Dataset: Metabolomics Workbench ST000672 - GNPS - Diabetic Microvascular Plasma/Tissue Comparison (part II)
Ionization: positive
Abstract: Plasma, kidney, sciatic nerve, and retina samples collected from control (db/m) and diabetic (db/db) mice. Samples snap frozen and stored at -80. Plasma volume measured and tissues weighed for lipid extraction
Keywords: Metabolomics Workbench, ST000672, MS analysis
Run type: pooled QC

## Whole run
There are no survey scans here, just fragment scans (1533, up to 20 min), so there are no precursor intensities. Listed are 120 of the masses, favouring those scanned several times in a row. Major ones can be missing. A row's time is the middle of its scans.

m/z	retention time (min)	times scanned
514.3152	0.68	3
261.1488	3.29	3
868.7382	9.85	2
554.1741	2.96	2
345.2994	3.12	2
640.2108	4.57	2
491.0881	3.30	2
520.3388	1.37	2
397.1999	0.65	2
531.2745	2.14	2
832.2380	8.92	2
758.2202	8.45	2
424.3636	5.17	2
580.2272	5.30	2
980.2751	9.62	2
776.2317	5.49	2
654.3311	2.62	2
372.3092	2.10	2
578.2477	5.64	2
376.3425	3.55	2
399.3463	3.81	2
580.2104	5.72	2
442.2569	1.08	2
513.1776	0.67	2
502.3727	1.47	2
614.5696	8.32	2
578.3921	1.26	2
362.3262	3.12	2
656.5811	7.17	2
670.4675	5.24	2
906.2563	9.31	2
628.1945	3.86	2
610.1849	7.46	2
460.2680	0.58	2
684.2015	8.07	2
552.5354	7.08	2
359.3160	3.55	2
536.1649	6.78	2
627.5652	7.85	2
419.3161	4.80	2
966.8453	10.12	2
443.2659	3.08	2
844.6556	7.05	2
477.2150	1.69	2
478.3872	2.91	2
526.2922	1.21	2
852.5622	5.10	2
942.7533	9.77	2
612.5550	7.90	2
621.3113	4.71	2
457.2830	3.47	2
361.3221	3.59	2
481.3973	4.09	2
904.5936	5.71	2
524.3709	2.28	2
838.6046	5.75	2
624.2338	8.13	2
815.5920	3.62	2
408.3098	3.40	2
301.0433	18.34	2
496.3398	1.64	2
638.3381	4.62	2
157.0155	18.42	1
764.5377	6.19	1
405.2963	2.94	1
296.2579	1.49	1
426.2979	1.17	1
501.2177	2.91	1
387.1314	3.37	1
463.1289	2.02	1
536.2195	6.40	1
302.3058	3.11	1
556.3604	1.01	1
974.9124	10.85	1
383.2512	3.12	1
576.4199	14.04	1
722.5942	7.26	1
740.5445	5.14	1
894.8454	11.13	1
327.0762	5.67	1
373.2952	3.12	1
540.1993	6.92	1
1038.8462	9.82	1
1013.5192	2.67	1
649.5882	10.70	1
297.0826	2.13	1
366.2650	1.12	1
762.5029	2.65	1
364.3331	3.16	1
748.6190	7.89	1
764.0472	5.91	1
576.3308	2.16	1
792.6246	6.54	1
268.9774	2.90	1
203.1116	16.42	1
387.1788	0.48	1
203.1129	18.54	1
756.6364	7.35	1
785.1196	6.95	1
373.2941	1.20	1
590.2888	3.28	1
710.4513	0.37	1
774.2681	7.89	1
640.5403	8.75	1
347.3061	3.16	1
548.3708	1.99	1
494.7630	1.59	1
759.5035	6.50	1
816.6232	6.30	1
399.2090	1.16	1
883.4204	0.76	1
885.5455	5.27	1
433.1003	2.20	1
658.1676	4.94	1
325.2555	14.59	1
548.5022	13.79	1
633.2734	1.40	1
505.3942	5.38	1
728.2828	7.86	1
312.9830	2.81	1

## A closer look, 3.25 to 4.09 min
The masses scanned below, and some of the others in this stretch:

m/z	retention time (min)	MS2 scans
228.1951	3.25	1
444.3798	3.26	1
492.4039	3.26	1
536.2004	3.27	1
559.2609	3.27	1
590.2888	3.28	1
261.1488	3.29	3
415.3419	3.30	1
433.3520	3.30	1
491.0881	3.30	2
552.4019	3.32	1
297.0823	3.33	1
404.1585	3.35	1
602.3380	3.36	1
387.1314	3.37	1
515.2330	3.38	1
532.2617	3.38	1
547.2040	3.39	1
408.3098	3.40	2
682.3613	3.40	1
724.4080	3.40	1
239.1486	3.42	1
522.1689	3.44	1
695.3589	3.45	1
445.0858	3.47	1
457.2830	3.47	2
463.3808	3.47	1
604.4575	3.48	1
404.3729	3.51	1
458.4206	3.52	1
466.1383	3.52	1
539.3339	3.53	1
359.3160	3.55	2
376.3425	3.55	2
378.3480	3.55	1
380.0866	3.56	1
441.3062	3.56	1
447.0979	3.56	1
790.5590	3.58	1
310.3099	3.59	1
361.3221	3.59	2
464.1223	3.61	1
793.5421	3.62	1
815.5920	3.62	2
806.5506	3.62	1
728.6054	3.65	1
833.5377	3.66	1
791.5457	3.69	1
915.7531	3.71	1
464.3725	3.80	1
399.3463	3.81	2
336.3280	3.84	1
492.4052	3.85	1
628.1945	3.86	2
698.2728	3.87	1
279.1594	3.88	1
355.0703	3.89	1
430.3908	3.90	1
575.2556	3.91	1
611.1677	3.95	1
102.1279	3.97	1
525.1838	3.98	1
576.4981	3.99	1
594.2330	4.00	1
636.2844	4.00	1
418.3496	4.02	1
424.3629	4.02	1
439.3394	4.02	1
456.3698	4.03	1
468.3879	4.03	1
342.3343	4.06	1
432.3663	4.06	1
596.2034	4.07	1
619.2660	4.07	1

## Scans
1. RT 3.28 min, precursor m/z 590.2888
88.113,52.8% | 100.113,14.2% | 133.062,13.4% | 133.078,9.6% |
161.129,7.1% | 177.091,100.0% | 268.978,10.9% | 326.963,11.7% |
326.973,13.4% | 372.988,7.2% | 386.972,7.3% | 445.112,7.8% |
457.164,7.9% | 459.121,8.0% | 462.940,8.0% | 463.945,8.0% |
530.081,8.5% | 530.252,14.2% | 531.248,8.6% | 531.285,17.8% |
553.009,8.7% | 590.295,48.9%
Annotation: By mass alone: 100.113 C6H14N+, 88.113 C5H14N+. No formula scored well. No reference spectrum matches.

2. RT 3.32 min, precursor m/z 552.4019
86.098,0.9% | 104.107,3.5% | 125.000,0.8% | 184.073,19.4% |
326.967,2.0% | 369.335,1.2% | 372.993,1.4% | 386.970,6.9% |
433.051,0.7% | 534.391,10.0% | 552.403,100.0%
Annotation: Fragments are those of a lysophosphatidylcholine. Mass fits LPC 20:0, C28H58NO7P, as [M+H]+.
Annotated peaks:
- 104.107 = C5H14NO+
- 125.000 = C2H6O4P+
- 184.073 = C5H15NO4P+
- 369.335 = C23H45O3+
- 534.391 = C28H57NO6P+ loss of H2O
- 552.403 = precursor

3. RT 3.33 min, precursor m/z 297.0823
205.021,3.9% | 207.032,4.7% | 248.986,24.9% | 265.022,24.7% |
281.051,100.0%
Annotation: Likely siloxane background ion. Confidence 0.95.

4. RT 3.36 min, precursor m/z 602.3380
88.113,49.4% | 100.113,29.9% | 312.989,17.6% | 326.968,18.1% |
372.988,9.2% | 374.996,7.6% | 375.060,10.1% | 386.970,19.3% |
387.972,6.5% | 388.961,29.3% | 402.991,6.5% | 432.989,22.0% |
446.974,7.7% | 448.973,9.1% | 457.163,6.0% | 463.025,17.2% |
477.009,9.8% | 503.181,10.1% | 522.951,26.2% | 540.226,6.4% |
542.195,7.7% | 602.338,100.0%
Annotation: By mass alone: 100.113 C6H14N+, 88.113 C5H14N+. No formula scored well. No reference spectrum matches.

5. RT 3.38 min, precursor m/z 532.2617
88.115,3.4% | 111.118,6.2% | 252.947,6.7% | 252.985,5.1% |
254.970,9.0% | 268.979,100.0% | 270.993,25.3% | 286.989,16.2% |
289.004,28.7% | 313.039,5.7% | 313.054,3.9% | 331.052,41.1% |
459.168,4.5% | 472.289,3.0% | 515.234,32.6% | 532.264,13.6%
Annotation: Losses from the precursor: NH3 to 515.234. By mass alone: 111.118 C8H15+. No formula scored well. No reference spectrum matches.

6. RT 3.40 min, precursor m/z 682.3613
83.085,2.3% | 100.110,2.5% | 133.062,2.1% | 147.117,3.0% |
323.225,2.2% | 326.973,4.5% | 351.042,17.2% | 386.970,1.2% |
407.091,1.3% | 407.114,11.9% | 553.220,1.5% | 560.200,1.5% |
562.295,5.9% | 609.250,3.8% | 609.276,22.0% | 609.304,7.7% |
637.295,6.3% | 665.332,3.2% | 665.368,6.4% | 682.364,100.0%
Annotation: By mass alone: 147.117 C11H15+, 83.085 C6H11+. No formula scored well. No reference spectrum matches.

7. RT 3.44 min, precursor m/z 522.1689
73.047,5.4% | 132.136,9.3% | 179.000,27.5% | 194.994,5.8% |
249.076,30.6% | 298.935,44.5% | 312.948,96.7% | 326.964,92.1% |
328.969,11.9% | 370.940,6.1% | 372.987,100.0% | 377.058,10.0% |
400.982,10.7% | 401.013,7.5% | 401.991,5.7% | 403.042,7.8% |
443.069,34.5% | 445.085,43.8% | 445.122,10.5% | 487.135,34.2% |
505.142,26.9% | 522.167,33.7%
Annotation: Losses from the precursor: NH3 to 505.142, H2O + NH3 to 487.135. No formula scored well. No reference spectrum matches.

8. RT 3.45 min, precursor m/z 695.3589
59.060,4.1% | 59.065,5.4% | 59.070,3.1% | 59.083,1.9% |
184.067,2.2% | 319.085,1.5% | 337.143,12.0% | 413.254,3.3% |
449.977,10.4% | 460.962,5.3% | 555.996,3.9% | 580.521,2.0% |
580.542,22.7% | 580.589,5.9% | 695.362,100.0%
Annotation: Tentative composition C35H57N2O8P2+. Another ion of the same compound would help confirm this.

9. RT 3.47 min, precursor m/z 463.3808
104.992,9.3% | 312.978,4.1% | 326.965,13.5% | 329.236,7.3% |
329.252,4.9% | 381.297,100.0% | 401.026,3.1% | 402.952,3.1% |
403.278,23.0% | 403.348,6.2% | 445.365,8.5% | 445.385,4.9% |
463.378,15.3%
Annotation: Tentative composition C29H51O4+. This scan alone may not settle the call.

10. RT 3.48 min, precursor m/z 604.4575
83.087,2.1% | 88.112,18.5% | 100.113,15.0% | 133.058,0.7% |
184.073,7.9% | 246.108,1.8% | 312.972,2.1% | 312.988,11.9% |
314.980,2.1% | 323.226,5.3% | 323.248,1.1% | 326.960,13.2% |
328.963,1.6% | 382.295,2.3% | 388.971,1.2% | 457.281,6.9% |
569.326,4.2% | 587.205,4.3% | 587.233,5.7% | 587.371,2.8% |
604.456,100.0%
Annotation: By mass alone: 100.113 C6H14N+, 88.112 C5H14N+. No formula scored well. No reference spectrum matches.

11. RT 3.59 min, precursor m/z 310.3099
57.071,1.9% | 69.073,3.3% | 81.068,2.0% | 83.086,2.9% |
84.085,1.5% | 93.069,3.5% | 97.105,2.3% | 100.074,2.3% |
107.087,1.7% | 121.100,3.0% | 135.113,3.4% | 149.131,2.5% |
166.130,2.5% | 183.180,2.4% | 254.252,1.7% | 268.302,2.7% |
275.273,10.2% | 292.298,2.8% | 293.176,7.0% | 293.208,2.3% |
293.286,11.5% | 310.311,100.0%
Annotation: Tentative composition C20H40NO+. This scan alone may not settle the call.

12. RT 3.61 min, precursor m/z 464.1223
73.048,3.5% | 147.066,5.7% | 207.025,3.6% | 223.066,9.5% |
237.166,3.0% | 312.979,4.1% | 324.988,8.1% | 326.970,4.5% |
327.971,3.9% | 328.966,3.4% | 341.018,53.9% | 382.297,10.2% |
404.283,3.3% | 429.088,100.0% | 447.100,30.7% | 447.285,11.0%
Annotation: Likely siloxane background ion. Confidence 0.95.

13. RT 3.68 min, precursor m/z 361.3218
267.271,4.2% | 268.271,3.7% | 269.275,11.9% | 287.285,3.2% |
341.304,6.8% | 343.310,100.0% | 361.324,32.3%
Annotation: The ion is C21H43O4+. What was isolated is the M+2 isotope of that ion.

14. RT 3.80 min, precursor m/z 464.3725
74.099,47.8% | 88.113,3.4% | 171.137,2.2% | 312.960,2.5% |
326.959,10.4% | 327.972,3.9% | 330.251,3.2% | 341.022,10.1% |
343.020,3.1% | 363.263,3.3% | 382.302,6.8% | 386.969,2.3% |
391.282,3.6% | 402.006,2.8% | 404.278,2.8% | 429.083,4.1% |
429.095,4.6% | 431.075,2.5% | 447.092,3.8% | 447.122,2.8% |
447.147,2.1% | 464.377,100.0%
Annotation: Tentative composition C28H50NO4+.

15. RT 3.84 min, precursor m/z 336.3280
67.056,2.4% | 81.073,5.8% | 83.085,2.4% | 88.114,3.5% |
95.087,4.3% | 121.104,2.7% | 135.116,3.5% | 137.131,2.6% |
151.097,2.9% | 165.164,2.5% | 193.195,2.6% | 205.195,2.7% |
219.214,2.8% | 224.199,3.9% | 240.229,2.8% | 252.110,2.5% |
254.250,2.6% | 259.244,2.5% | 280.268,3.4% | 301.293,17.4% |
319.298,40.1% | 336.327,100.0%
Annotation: The ion is C22H42NO+. This scan alone may not settle the call.

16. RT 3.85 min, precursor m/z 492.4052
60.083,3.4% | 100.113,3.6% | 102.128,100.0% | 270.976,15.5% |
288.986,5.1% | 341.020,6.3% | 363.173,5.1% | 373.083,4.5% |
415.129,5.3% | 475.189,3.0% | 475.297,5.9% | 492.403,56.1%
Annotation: Tentative composition C30H54NO4+. This scan alone may not settle the call. Confidence 0.79.

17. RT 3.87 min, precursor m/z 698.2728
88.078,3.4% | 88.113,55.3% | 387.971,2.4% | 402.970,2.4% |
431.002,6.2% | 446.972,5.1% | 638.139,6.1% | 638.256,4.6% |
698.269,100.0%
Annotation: By mass alone: 88.113 C5H14N+. Candidate ion formulas, none certain: C25H48NO21+, score 0.15. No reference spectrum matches.

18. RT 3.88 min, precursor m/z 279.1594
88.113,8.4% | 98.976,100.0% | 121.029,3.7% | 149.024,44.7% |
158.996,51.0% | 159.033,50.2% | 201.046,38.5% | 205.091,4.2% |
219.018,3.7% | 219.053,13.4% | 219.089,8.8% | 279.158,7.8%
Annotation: Reads as calcium adduct ion (CaC10H27N2O4+). Confidence 0.73.

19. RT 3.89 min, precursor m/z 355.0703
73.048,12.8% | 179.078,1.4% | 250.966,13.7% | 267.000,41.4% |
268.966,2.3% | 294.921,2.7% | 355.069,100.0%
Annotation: Likely siloxane background ion. Confidence 0.95.

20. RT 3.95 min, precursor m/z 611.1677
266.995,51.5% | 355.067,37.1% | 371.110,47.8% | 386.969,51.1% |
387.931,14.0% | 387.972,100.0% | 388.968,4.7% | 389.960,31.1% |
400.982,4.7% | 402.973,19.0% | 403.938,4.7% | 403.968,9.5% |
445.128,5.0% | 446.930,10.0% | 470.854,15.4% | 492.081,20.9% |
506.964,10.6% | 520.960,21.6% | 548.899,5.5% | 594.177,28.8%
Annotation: Likely siloxane background ion. This scan alone may not settle the call. Confidence 0.93.

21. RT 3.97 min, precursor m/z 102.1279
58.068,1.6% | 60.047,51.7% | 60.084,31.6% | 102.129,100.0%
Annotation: Tentative composition C6H16N+.

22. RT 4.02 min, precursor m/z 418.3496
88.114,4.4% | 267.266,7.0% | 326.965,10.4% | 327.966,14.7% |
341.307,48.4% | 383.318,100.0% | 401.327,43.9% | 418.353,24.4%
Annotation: Candidate ion formulas, none certain: C23H48NO5+, score 0.27. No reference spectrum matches.

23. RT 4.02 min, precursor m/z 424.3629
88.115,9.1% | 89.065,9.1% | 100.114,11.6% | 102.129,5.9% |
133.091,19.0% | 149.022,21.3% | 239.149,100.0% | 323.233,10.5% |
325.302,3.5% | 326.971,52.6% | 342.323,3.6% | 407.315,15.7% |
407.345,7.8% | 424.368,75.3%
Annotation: [M+NH4]+ of C22H46O6; a weak lead is Laureth-5, CCCCCCCCCCCCOCCOCCOCCOCCOCCO or something close to it.

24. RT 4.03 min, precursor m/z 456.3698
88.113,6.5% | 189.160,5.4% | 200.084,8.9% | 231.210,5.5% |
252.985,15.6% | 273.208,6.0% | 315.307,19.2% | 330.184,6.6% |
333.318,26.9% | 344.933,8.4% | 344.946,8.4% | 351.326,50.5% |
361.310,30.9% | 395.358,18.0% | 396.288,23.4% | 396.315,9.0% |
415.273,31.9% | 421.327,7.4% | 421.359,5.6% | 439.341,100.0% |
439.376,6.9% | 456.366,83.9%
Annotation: Ion C26H50NO5+, likely [M+NH4]+ of C26H46O5; structure open. Confidence 0.85.
Annotated peaks:
- 231.210 = C17H27+
- 273.208 = C15H29O4+
- 315.307 = C23H39+
- 333.318 = C23H41O+
- 351.326 = C23H43O2+
- 361.310 = C24H41O2+
- 396.288 = C23H40O5+•
- 439.341 = C26H47O5+ loss of NH3
- 456.366 = precursor
Possible structures for C26H46O5 [M+NH4]+ (probability):
- 23% CCCCCCCCCCCCCCCCCC=C1CC(CO)(COC(C)=O)OC1=O
- 77% something else

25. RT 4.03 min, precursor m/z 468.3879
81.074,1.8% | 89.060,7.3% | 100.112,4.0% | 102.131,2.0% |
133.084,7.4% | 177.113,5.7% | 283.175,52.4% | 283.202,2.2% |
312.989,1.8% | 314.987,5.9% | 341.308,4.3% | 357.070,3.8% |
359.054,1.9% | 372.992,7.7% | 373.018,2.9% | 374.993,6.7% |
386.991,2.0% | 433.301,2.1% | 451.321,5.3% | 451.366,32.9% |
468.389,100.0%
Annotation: Tentative composition C24H54NO7+. The call may need more than this one scan. Confidence 0.76.
Annotated peaks:
- 283.175 = C12H27O7+
- 341.308 = C21H41O3+
- 451.366 = C24H51O7+ loss of NH3
- 468.389 = precursor
Possible structures for C24H50O7 [M+NH4]+ (probability):
- 11% CCCCCCCCCCOCC(C)OCC(C)OCCOCCOCCOCCO (in silico)
- 89% something else

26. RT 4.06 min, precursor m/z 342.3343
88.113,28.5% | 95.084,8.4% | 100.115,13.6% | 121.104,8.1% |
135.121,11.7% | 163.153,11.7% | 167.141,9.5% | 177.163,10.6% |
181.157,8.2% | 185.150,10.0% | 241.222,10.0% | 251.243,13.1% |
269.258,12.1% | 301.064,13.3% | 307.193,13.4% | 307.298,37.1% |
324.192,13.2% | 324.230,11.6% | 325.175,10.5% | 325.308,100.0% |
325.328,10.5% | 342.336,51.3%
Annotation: Tentative composition C21H44NO2+.

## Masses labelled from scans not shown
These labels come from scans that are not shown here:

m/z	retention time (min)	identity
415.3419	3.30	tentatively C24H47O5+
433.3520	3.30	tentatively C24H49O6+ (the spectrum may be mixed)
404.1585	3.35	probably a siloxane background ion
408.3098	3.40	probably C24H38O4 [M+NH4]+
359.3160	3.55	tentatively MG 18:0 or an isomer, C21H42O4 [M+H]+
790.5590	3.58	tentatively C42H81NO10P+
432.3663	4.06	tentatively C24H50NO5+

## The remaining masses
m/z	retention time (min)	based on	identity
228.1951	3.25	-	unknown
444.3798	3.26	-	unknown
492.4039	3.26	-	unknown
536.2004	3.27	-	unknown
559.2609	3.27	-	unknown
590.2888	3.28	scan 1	unknown
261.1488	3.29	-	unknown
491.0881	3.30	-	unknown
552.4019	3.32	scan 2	LPC 20:0, C28H58NO7P [M+H]+
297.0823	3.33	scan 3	probably a siloxane background ion
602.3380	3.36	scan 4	unknown
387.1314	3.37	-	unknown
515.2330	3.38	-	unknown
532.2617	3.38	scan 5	unknown
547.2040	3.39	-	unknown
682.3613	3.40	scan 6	unknown
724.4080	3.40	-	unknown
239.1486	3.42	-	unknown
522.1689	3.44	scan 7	unknown
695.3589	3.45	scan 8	tentatively C35H57N2O8P2+
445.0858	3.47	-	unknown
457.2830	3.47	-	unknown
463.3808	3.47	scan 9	tentatively C29H51O4+
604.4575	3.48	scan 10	unknown
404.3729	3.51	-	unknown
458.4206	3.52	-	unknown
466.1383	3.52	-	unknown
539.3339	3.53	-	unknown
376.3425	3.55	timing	probably [M+NH4]+ of the molecule that gives 359.3160 (tentatively MG 18:0 or an isomer)
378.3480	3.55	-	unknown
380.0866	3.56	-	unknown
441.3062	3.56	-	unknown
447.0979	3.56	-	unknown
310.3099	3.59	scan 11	tentatively C20H40NO+
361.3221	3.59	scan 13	perhaps an isotope peak of C21H43O4+
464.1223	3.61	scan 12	probably a siloxane background ion
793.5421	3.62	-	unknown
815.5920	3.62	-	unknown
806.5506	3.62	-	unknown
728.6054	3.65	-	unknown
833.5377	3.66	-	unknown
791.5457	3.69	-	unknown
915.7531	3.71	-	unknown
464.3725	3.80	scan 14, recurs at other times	tentatively C28H50NO4+ (perhaps background, or a peak's tail)
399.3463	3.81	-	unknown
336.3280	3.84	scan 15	probably C22H42NO+
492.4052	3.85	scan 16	tentatively C30H54NO4+
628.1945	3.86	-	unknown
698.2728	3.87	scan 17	unknown
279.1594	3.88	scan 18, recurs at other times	probably a calcium adduct ion (perhaps background, or a peak's tail)
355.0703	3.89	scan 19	probably a siloxane background ion
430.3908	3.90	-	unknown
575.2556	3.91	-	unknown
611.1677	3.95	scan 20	probably a siloxane background ion
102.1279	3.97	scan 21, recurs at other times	tentatively C6H16N+ (perhaps background, or a peak's tail)
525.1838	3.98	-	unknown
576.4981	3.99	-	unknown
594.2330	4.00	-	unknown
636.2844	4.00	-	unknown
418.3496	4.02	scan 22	unknown
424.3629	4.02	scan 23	tentatively Laureth-5 or an isomer, C22H46O6 [M+NH4]+, usually a lab contaminant
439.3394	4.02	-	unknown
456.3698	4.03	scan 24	probably C26H46O5 [M+NH4]+
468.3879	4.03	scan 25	tentatively C24H54NO7+
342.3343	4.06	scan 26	tentatively C21H44NO2+
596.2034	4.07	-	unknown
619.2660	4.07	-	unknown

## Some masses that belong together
- At 3.55 min, 2 masses probably come from one molecule, tentatively MG 18:0 or an isomer (C21H42O4): 359.3160 [M+H]+ and 376.3425 [M+NH4]+.